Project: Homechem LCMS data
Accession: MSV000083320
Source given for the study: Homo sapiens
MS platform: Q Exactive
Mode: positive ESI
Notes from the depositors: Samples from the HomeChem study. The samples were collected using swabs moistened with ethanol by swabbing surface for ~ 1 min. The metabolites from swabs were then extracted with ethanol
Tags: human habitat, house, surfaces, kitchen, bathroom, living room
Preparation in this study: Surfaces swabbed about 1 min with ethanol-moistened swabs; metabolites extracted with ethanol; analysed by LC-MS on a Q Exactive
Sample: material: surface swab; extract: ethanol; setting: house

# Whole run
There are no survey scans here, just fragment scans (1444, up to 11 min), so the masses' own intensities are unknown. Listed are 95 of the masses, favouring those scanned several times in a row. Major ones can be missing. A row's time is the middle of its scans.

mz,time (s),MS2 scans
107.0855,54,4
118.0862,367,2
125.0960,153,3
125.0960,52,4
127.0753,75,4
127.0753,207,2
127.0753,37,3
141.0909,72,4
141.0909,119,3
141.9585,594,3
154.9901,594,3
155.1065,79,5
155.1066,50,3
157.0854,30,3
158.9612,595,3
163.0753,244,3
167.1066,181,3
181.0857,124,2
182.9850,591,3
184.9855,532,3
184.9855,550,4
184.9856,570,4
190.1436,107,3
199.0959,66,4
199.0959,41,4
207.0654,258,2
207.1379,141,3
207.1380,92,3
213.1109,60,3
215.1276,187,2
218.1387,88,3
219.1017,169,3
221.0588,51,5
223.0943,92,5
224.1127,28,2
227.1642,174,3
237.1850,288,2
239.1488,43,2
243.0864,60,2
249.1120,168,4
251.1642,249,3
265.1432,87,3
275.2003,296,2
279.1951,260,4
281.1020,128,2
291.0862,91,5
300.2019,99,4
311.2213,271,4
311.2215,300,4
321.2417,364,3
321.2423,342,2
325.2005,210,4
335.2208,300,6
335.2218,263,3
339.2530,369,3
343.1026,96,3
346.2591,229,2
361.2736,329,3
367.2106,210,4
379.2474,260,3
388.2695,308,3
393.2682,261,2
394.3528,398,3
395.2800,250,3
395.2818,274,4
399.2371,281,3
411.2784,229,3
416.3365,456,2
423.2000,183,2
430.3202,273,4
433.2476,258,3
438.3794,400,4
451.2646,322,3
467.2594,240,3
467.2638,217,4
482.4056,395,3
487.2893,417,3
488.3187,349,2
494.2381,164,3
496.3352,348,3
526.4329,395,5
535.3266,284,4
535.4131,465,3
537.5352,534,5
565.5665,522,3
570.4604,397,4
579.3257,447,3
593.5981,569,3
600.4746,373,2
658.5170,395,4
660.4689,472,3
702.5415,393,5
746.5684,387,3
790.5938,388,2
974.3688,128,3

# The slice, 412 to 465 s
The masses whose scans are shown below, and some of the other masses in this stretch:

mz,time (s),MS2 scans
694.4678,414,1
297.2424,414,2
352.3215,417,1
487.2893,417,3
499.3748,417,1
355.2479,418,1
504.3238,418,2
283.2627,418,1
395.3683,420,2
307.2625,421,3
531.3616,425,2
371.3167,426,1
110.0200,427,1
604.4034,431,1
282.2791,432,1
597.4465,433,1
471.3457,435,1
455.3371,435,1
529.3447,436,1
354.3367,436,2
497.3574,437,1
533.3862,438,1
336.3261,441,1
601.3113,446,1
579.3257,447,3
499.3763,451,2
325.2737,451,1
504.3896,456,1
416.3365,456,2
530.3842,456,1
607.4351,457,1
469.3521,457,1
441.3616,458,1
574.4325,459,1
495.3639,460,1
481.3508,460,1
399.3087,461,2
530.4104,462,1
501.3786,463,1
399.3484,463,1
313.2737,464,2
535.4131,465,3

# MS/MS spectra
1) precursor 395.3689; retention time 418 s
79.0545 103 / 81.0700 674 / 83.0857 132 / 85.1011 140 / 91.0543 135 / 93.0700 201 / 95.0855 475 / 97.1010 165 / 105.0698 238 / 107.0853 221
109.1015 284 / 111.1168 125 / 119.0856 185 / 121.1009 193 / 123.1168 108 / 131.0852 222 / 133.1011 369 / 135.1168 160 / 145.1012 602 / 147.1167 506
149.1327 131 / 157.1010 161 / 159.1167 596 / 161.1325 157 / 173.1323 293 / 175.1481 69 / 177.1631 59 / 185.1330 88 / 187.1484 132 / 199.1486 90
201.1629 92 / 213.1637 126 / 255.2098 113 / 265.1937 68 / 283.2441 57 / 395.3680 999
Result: Likely formula C29H50O2 ([M+H-2H2O]+, ion C29H47+). Class: Steroids and steroid derivatives.
Assigned peaks:
  79.0545 = C6H7+
  81.0700 = C6H9+
  83.0857 = C6H11+
  85.1011 = C6H13+
  91.0543 = C7H7+
  93.0700 = C7H9+
  95.0855 = C7H11+
  97.1010 = C7H13+
  105.0698 = C8H9+
  107.0853 = C8H11+
  109.1015 = C8H13+
  111.1168 = C8H15+
  119.0856 = C9H11+
  123.1168 = C9H15+
  131.0852 = C10H11+
  133.1011 = C10H13+
  135.1168 = C10H15+
  145.1012 = C11H13+
  147.1167 = C11H15+
  149.1327 = C11H17+
  157.1010 = C12H13+
  159.1167 = C12H15+
  161.1325 = C12H17+
  173.1323 = C13H17+
  175.1481 = C13H19+
  177.1631 = C13H21+
  185.1330 = C14H17+
  187.1484 = C14H19+
  199.1486 = C15H19+
  201.1629 = C15H21+
  213.1637 = C16H21+
  255.2098 = C19H27+
  395.3680 = C29H47+ precursor

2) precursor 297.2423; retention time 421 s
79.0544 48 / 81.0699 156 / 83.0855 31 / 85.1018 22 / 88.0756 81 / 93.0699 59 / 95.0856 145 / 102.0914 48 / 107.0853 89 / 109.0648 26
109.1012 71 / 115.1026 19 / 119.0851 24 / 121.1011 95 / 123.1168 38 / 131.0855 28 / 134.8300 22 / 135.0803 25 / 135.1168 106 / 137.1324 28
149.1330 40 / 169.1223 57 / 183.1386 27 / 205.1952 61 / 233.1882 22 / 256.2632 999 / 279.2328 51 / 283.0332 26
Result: Tentative composition C18H33O3+. Some main peaks are unassigned, so the spectrum may be mixed.

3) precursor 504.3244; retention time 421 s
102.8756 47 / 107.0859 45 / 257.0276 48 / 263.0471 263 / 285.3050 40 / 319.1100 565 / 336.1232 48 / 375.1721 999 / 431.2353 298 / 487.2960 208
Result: [M+NH4]+ of C29H43O4P; best candidate, uncertain: CC(C)(C)c1cc2c(c(C(C)(C)C)c1)OP(=O)(O)Oc1c(cc(C(C)(C)C)cc1C(C)(C)C)C2.
Possible structures for C29H43O4P [M+NH4]+ (probability):
  63% CC(C)(C)c1cc2c(c(C(C)(C)C)c1)OP(=O)(O)Oc1c(cc(C(C)(C)C)cc1C(C)(C)C)C2
  37% not listed
Assigned peaks:
  107.0859 = C8H11+
  263.0471 = C13H12O4P+
  319.1100 = C17H20O4P+
  375.1721 = C21H28O4P+
  431.2353 = C25H36O4P+
  487.2960 = C29H44O4P+

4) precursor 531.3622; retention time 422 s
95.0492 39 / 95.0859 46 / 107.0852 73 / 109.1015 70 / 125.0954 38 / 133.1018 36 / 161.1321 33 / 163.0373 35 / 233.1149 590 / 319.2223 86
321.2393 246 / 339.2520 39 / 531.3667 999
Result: By mass alone: 161.1321 C12H17+, 133.1018 C10H13+, 109.1015 C8H13+, 107.0852 C8H11+, 95.0859 C7H11+, 95.0492 C6H7O+.

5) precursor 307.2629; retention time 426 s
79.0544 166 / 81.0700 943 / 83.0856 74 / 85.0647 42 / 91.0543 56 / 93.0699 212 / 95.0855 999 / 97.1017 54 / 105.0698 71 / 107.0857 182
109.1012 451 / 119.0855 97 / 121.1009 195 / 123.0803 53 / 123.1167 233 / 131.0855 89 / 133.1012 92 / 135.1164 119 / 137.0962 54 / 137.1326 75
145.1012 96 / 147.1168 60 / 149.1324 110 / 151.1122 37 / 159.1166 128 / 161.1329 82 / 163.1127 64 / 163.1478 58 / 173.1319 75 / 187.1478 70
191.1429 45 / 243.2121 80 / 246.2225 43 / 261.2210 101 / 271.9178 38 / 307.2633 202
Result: Likely formula C20H34O2 ([M+H]+, ion C20H35O2+).
Assigned peaks:
  79.0544 = C6H7+
  81.0700 = C6H9+
  83.0856 = C6H11+
  85.0647 = C5H9O+
  91.0543 = C7H7+
  93.0699 = C7H9+
  95.0855 = C7H11+
  97.1017 = C7H13+
  105.0698 = C8H9+
  107.0857 = C8H11+
  109.1012 = C8H13+
  119.0855 = C9H11+
  123.1167 = C9H15+
  131.0855 = C10H11+
  133.1012 = C10H13+
  135.1164 = C10H15+
  137.0962 = C9H13O+
  137.1326 = C10H17+
  145.1012 = C11H13+
  147.1168 = C11H15+
  149.1324 = C11H17+
  159.1166 = C12H15+
  161.1329 = C12H17+
  163.1478 = C12H19+
  191.1429 = C13H19O+
  261.2210 = C18H29O+
  307.2633 = C20H35O2+ precursor

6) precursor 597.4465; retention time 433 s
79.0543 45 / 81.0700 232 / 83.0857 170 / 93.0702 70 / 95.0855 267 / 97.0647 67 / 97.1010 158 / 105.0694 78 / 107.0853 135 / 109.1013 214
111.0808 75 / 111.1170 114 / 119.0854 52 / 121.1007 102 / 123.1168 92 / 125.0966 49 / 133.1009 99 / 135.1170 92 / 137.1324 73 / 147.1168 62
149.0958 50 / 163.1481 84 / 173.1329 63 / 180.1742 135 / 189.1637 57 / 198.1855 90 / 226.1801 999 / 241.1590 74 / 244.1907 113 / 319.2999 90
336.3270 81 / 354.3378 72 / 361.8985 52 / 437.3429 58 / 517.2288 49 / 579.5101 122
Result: Tentative composition C33H61N2O7+.
Assigned peaks:
  79.0543 = C6H7+
  81.0700 = C6H9+
  83.0857 = C6H11+
  93.0702 = C7H9+
  95.0855 = C7H11+
  97.0647 = C6H9O+
  97.1010 = C7H13+
  105.0694 = C8H9+
  107.0853 = C8H11+
  109.1013 = C8H13+
  111.0808 = C7H11O+
  111.1170 = C8H15+
  119.0854 = C9H11+
  123.1168 = C9H15+
  133.1009 = C10H13+
  135.1170 = C10H15+
  137.1324 = C10H17+
  147.1168 = C11H15+
  149.0958 = C10H13O+
  163.1481 = C12H19+
  173.1329 = C13H17+
  180.1742 = C12H22N+
  189.1637 = C14H21+
  198.1855 = C12H24NO+
  226.1801 = C13H24NO2+
  241.1590 = C17H21O+
  244.1907 = C13H26NO3+
  319.2999 = C22H39O+
  336.3270 = C22H42NO+
  354.3378 = C22H44NO2+
  437.3429 = C30H45O2+

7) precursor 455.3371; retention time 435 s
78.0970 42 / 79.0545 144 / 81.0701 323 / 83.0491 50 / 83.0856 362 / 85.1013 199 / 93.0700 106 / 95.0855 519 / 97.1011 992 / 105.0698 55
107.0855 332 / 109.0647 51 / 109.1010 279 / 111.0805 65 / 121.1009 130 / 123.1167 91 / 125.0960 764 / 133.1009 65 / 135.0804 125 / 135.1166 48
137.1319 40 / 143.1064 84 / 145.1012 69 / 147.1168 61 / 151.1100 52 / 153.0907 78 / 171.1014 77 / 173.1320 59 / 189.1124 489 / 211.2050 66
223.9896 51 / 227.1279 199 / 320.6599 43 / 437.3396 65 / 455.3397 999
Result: Candidate ion formulas, none certain: C26H47O6+ 0.87. The first would be C26H46O6 as [M+H]+. Assuming C26H47O6+: fragment formulas: 227.1279 C12H19O4+, 211.2050 C14H27O+, 189.1124 C9H17O4+, 173.1320 C13H17+, 171.1014 C9H15O3+, 153.0907 C9H13O2+, 147.1168 C11H15+, 145.1012 C11H13+, 143.1064 C8H15O2+, 137.1319 C10H17+, 135.1166 C10H15+, 133.1009 C10H13+, 123.1167 C9H15+, 111.0805 C7H11O+, 109.1010 C8H13+, 109.0647 C7H9O+, 107.0855 C8H11+, 105.0698 C8H9+, 97.1011 C7H13+, 95.0855 C7H11+, 93.0700 C7H9+, 85.1013 C6H13+, 83.0856 C6H11+, 83.0491 C5H7O+, 81.0701 C6H9+, 79.0545 C6H7+.

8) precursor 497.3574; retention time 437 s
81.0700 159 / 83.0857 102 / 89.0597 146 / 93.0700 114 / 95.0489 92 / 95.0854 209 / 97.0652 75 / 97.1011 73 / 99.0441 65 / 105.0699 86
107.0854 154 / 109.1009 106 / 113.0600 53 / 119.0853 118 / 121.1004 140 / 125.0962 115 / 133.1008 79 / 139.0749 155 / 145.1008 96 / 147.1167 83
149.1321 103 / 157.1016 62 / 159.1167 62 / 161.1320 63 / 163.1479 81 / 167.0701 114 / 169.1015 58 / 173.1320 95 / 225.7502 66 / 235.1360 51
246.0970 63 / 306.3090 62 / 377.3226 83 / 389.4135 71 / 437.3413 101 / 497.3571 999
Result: Candidate ion formulas, none certain: C27H49N2O6+ 0.60. Assuming C27H49N2O6+: assigned product ions: 246.0970 C10H16NO6+, 173.1320 C13H17+, 169.1015 C13H13+, 167.0701 C9H11O3+, 163.1479 C12H19+, 161.1320 C12H17+, 159.1167 C12H15+, 157.1016 C12H13+, 149.1321 C11H17+, 147.1167 C11H15+, 145.1008 C11H13+, 139.0749 C8H11O2+, 133.1008 C10H13+, 119.0853 C9H11+, 113.0600 C6H9O2+, 109.1009 C8H13+, 107.0854 C8H11+, 105.0699 C8H9+, 99.0441 C5H7O2+, 97.1011 C7H13+, 97.0652 C6H9O+, 95.0854 C7H11+, 95.0489 C6H7O+, 93.0700 C7H9+, 83.0857 C6H11+, 81.0700 C6H9+.

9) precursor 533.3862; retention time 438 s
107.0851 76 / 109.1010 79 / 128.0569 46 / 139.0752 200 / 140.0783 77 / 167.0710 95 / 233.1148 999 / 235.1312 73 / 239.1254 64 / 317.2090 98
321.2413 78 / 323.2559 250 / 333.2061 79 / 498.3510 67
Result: By mass alone: 167.0710 C9H11O3+, 109.1010 C8H13+, 107.0851 C8H11+.

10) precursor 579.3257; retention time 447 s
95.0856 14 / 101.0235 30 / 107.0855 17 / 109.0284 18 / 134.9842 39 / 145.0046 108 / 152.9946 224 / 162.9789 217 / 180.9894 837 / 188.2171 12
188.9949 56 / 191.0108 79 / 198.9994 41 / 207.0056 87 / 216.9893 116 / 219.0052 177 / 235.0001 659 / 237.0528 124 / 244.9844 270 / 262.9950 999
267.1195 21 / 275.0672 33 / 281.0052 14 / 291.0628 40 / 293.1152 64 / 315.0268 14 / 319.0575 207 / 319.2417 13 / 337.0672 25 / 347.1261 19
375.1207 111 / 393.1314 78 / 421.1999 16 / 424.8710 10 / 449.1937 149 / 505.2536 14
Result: Tentative composition C28H52O10P+.
Assigned peaks:
  145.0046 = C5H6O3P+
  152.9946 = C3H6O5P+
  162.9789 = C4H4O5P+
  180.9894 = C4H6O6P+
  188.9949 = C6H6O5P+
  191.0108 = C6H8O5P+
  198.9994 = C4H8O7P+
  207.0056 = C6H8O6P+
  216.9893 = C7H6O6P+
  219.0052 = C7H8O6P+
  235.0001 = C7H8O7P+
  237.0528 = C8H14O6P+
  244.9844 = C8H6O7P+
  262.9950 = C8H8O8P+
  291.0628 = C11H16O7P+
  293.1152 = C12H22O6P+
  393.1314 = C16H26O9P+
  449.1937 = C20H34O9P+

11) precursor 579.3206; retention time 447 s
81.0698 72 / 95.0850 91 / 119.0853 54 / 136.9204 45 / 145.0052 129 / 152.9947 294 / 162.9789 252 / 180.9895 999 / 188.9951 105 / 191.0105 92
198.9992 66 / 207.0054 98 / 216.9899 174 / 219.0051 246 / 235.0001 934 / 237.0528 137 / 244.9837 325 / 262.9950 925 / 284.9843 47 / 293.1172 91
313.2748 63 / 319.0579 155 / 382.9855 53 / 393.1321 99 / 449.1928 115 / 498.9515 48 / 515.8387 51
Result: By mass alone: 119.0853 C9H11+, 95.0850 C7H11+, 81.0698 C6H9+. Candidate ion formulas, none certain: C28H53O8P2+ 0.22.

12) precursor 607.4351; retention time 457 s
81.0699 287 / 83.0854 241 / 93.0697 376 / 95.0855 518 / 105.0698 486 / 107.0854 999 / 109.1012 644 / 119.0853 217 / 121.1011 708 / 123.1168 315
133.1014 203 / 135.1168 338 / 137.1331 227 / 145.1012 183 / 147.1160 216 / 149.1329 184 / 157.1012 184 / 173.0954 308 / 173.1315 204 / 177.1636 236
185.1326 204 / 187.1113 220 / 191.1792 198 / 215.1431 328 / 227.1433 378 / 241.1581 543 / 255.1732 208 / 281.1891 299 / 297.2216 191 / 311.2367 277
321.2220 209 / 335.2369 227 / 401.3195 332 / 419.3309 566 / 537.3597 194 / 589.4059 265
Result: Candidate ion formulas, none certain: C39H59O5+ 0.75. The first would be C39H58O5 as [M+H]+. Assuming C39H59O5+: fragments: 537.3597 C34H49O5+, 419.3309 C30H43O+, 401.3195 C30H41+, 335.2369 C24H31O+, 321.2220 C23H29O+, 311.2367 C22H31O+, 297.2216 C21H29O+, 281.1891 C20H25O+, 255.1732 C18H23O+, 241.1581 C17H21O+, 227.1433 C16H19O+, 215.1431 C15H19O+, 191.1792 C14H23+, 187.1113 C13H15O+, 185.1326 C14H17+, 177.1636 C13H21+, 173.1315 C13H17+, 173.0954 C12H13O+, 157.1012 C12H13+, 149.1329 C11H17+, 147.1160 C11H15+, 145.1012 C11H13+, 137.1331 C10H17+, 135.1168 C10H15+, 133.1014 C10H13+, 123.1168 C9H15+, 119.0853 C9H11+, 109.1012 C8H13+, 107.0854 C8H11+, 105.0698 C8H9+, 95.0855 C7H11+, 93.0697 C7H9+, 83.0854 C6H11+, 81.0699 C6H9+.

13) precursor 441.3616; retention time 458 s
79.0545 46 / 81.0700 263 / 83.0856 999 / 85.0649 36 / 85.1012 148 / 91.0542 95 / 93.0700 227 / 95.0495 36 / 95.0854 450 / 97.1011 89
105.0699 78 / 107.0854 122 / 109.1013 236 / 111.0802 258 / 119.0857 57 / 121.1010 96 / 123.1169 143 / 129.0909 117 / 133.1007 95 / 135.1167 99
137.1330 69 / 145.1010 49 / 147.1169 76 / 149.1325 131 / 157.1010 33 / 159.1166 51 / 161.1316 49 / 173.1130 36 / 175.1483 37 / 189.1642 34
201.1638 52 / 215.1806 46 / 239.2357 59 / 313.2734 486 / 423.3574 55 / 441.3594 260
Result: By mass alone: 159.1166 C12H15+, 149.1325 C11H17+, 147.1169 C11H15+, 137.1330 C10H17+, 135.1167 C10H15+, 133.1007 C10H13+, 129.0909 C7H13O2+, 123.1169 C9H15+, 119.0857 C9H11+, 111.0802 C7H11O+, 109.1013 C8H13+, 107.0854 C8H11+, 105.0699 C8H9+, 97.1011 C7H13+, 95.0854 C7H11+, 93.0700 C7H9+, 91.0542 C7H7+, 85.1012 C6H13+, 83.0856 C6H11+, 81.0700 C6H9+.

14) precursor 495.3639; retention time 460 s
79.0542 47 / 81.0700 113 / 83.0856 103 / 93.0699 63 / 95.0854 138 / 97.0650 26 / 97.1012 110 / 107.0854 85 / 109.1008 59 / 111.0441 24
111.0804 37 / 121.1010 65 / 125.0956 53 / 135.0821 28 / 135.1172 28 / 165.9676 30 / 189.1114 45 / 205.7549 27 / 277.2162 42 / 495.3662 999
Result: Tentative composition C27H52NaO6+.
Assigned peaks:
  79.0542 = C6H7+
  81.0700 = C6H9+
  83.0856 = C6H11+
  93.0699 = C7H9+
  95.0854 = C7H11+
  97.0650 = C6H9O+
  97.1012 = C7H13+
  107.0854 = C8H11+
  109.1008 = C8H13+
  111.0441 = C6H7O2+
  111.0804 = C7H11O+
  135.1172 = C10H15+
  189.1114 = C9H17O4+
  495.3662 = C27H52NaO6+ precursor

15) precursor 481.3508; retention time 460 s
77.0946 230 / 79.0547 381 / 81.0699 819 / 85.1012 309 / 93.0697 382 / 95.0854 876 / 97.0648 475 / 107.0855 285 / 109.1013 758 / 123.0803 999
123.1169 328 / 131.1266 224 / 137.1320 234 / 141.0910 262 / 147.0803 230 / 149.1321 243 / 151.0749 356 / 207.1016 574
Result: Tentative composition C28H49O6+. Possibly formed in the source.
Assigned peaks:
  79.0547 = C6H7+
  81.0699 = C6H9+
  85.1012 = C6H13+
  93.0697 = C7H9+
  95.0854 = C7H11+
  97.0648 = C6H9O+
  107.0855 = C8H11+
  109.1013 = C8H13+
  123.1169 = C9H15+
  137.1320 = C10H17+
  141.0910 = C8H13O2+
  147.0803 = C10H11O+
  149.1321 = C11H17+
  151.0749 = C9H11O2+
  207.1016 = C12H15O3+

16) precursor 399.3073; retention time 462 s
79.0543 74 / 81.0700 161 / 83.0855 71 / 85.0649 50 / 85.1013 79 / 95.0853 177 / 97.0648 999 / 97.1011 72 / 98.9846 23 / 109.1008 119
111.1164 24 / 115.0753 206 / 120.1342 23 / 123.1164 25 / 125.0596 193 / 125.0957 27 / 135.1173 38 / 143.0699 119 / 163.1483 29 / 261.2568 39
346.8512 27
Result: By mass alone: 125.0596 C7H9O2+, 115.0753 C6H11O2+, 109.1008 C8H13+, 97.1011 C7H13+, 97.0648 C6H9O+, 95.0853 C7H11+, 85.1013 C6H13+, 85.0649 C5H9O+, 83.0855 C6H11+, 81.0700 C6H9+, 79.0543 C6H7+.

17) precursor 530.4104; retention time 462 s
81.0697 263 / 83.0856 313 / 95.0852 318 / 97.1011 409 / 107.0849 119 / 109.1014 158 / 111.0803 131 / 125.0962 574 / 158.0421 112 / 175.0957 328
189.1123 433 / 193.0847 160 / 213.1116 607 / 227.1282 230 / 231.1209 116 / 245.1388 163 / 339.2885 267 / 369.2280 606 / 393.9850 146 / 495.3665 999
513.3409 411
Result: By mass alone: 111.0803 C7H11O+, 109.1014 C8H13+, 107.0849 C8H11+, 97.1011 C7H13+, 95.0852 C7H11+, 83.0856 C6H11+, 81.0697 C6H9+.

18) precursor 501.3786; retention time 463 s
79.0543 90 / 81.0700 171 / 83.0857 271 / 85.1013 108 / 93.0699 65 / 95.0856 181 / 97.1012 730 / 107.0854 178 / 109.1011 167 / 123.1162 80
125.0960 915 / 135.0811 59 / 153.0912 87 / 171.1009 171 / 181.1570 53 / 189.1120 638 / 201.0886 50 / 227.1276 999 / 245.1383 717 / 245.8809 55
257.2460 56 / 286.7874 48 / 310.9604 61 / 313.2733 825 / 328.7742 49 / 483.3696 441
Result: Tentative composition C28H53O7+.
Assigned peaks:
  79.0543 = C6H7+
  81.0700 = C6H9+
  83.0857 = C6H11+
  85.1013 = C6H13+
  93.0699 = C7H9+
  95.0856 = C7H11+
  97.1012 = C7H13+
  107.0854 = C8H11+
  109.1011 = C8H13+
  123.1162 = C9H15+
  153.0912 = C9H13O2+
  171.1009 = C9H15O3+
  189.1120 = C9H17O4+
  227.1276 = C12H19O4+
  245.1383 = C12H21O5+
  313.2733 = C19H37O3+
  483.3696 = C28H51O6+

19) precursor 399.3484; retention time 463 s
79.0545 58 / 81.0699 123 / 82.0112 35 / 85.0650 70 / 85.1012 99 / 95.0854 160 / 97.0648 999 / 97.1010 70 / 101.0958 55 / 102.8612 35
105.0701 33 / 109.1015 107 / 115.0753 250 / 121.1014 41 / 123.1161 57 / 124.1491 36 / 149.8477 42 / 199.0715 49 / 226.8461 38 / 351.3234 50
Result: By mass alone: 123.1161 C9H15+, 115.0753 C6H11O2+, 109.1015 C8H13+, 97.1010 C7H13+, 97.0648 C6H9O+, 95.0854 C7H11+, 85.1012 C6H13+, 85.0650 C5H9O+, 81.0699 C6H9+, 79.0545 C6H7+. Candidate ion formulas, none certain: C24H47O4+ 0.38.

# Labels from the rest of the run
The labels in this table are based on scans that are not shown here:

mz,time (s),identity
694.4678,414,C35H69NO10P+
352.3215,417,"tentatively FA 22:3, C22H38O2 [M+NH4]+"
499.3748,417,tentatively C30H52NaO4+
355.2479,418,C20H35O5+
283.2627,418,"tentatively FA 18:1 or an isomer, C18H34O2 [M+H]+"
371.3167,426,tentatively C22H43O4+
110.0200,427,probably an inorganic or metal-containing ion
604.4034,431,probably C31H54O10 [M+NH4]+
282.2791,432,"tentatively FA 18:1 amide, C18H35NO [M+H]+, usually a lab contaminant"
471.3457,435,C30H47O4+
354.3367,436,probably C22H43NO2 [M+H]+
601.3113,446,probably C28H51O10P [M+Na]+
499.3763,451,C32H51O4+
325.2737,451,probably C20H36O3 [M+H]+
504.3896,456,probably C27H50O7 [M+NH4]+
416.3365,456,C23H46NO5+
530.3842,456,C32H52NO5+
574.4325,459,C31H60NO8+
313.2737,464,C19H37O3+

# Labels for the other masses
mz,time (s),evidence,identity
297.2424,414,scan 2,tentatively C18H33O3+ (the spectrum may be mixed)
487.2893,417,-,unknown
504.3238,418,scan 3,"tentatively CC(C)(C)c1cc2c(c(C(C)(C)C)c1)OP(=O)(O)Oc1c(cc(C(C)(C)C)cc1C(C)(C)C)C2, C29H43O4P [M+NH4]+, usually a lab contaminant"
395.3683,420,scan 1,probably C29H50O2 [M+H-2H2O]+
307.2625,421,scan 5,probably C20H34O2 [M+H]+
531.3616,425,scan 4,unknown
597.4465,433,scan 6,tentatively C33H61N2O7+
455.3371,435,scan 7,unknown
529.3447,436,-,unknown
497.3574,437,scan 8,unknown
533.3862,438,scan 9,unknown
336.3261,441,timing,probably [M+H-H2O]+ of the molecule that gives 354.3367 (C22H43NO2)
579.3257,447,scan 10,tentatively C28H52O10P+
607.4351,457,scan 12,unknown
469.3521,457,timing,probably [M+H-H2O]+ of the molecule that gives 504.3896 (C27H50O7)
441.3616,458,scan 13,unknown
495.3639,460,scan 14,tentatively C27H52NaO6+
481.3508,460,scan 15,tentatively C28H49O6+
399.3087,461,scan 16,unknown
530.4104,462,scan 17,unknown
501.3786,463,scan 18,tentatively C28H53O7+
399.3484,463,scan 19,unknown
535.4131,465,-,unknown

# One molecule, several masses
- At 436 s, 2 masses probably come from one molecule, C22H43NO2: 354.3367 [M+H]+ and 336.3261 [M+H-H2O]+.
- At 456 s, 2 masses probably come from one molecule, C27H50O7: 504.3896 [M+NH4]+ and 469.3521 [M+H-H2O]+.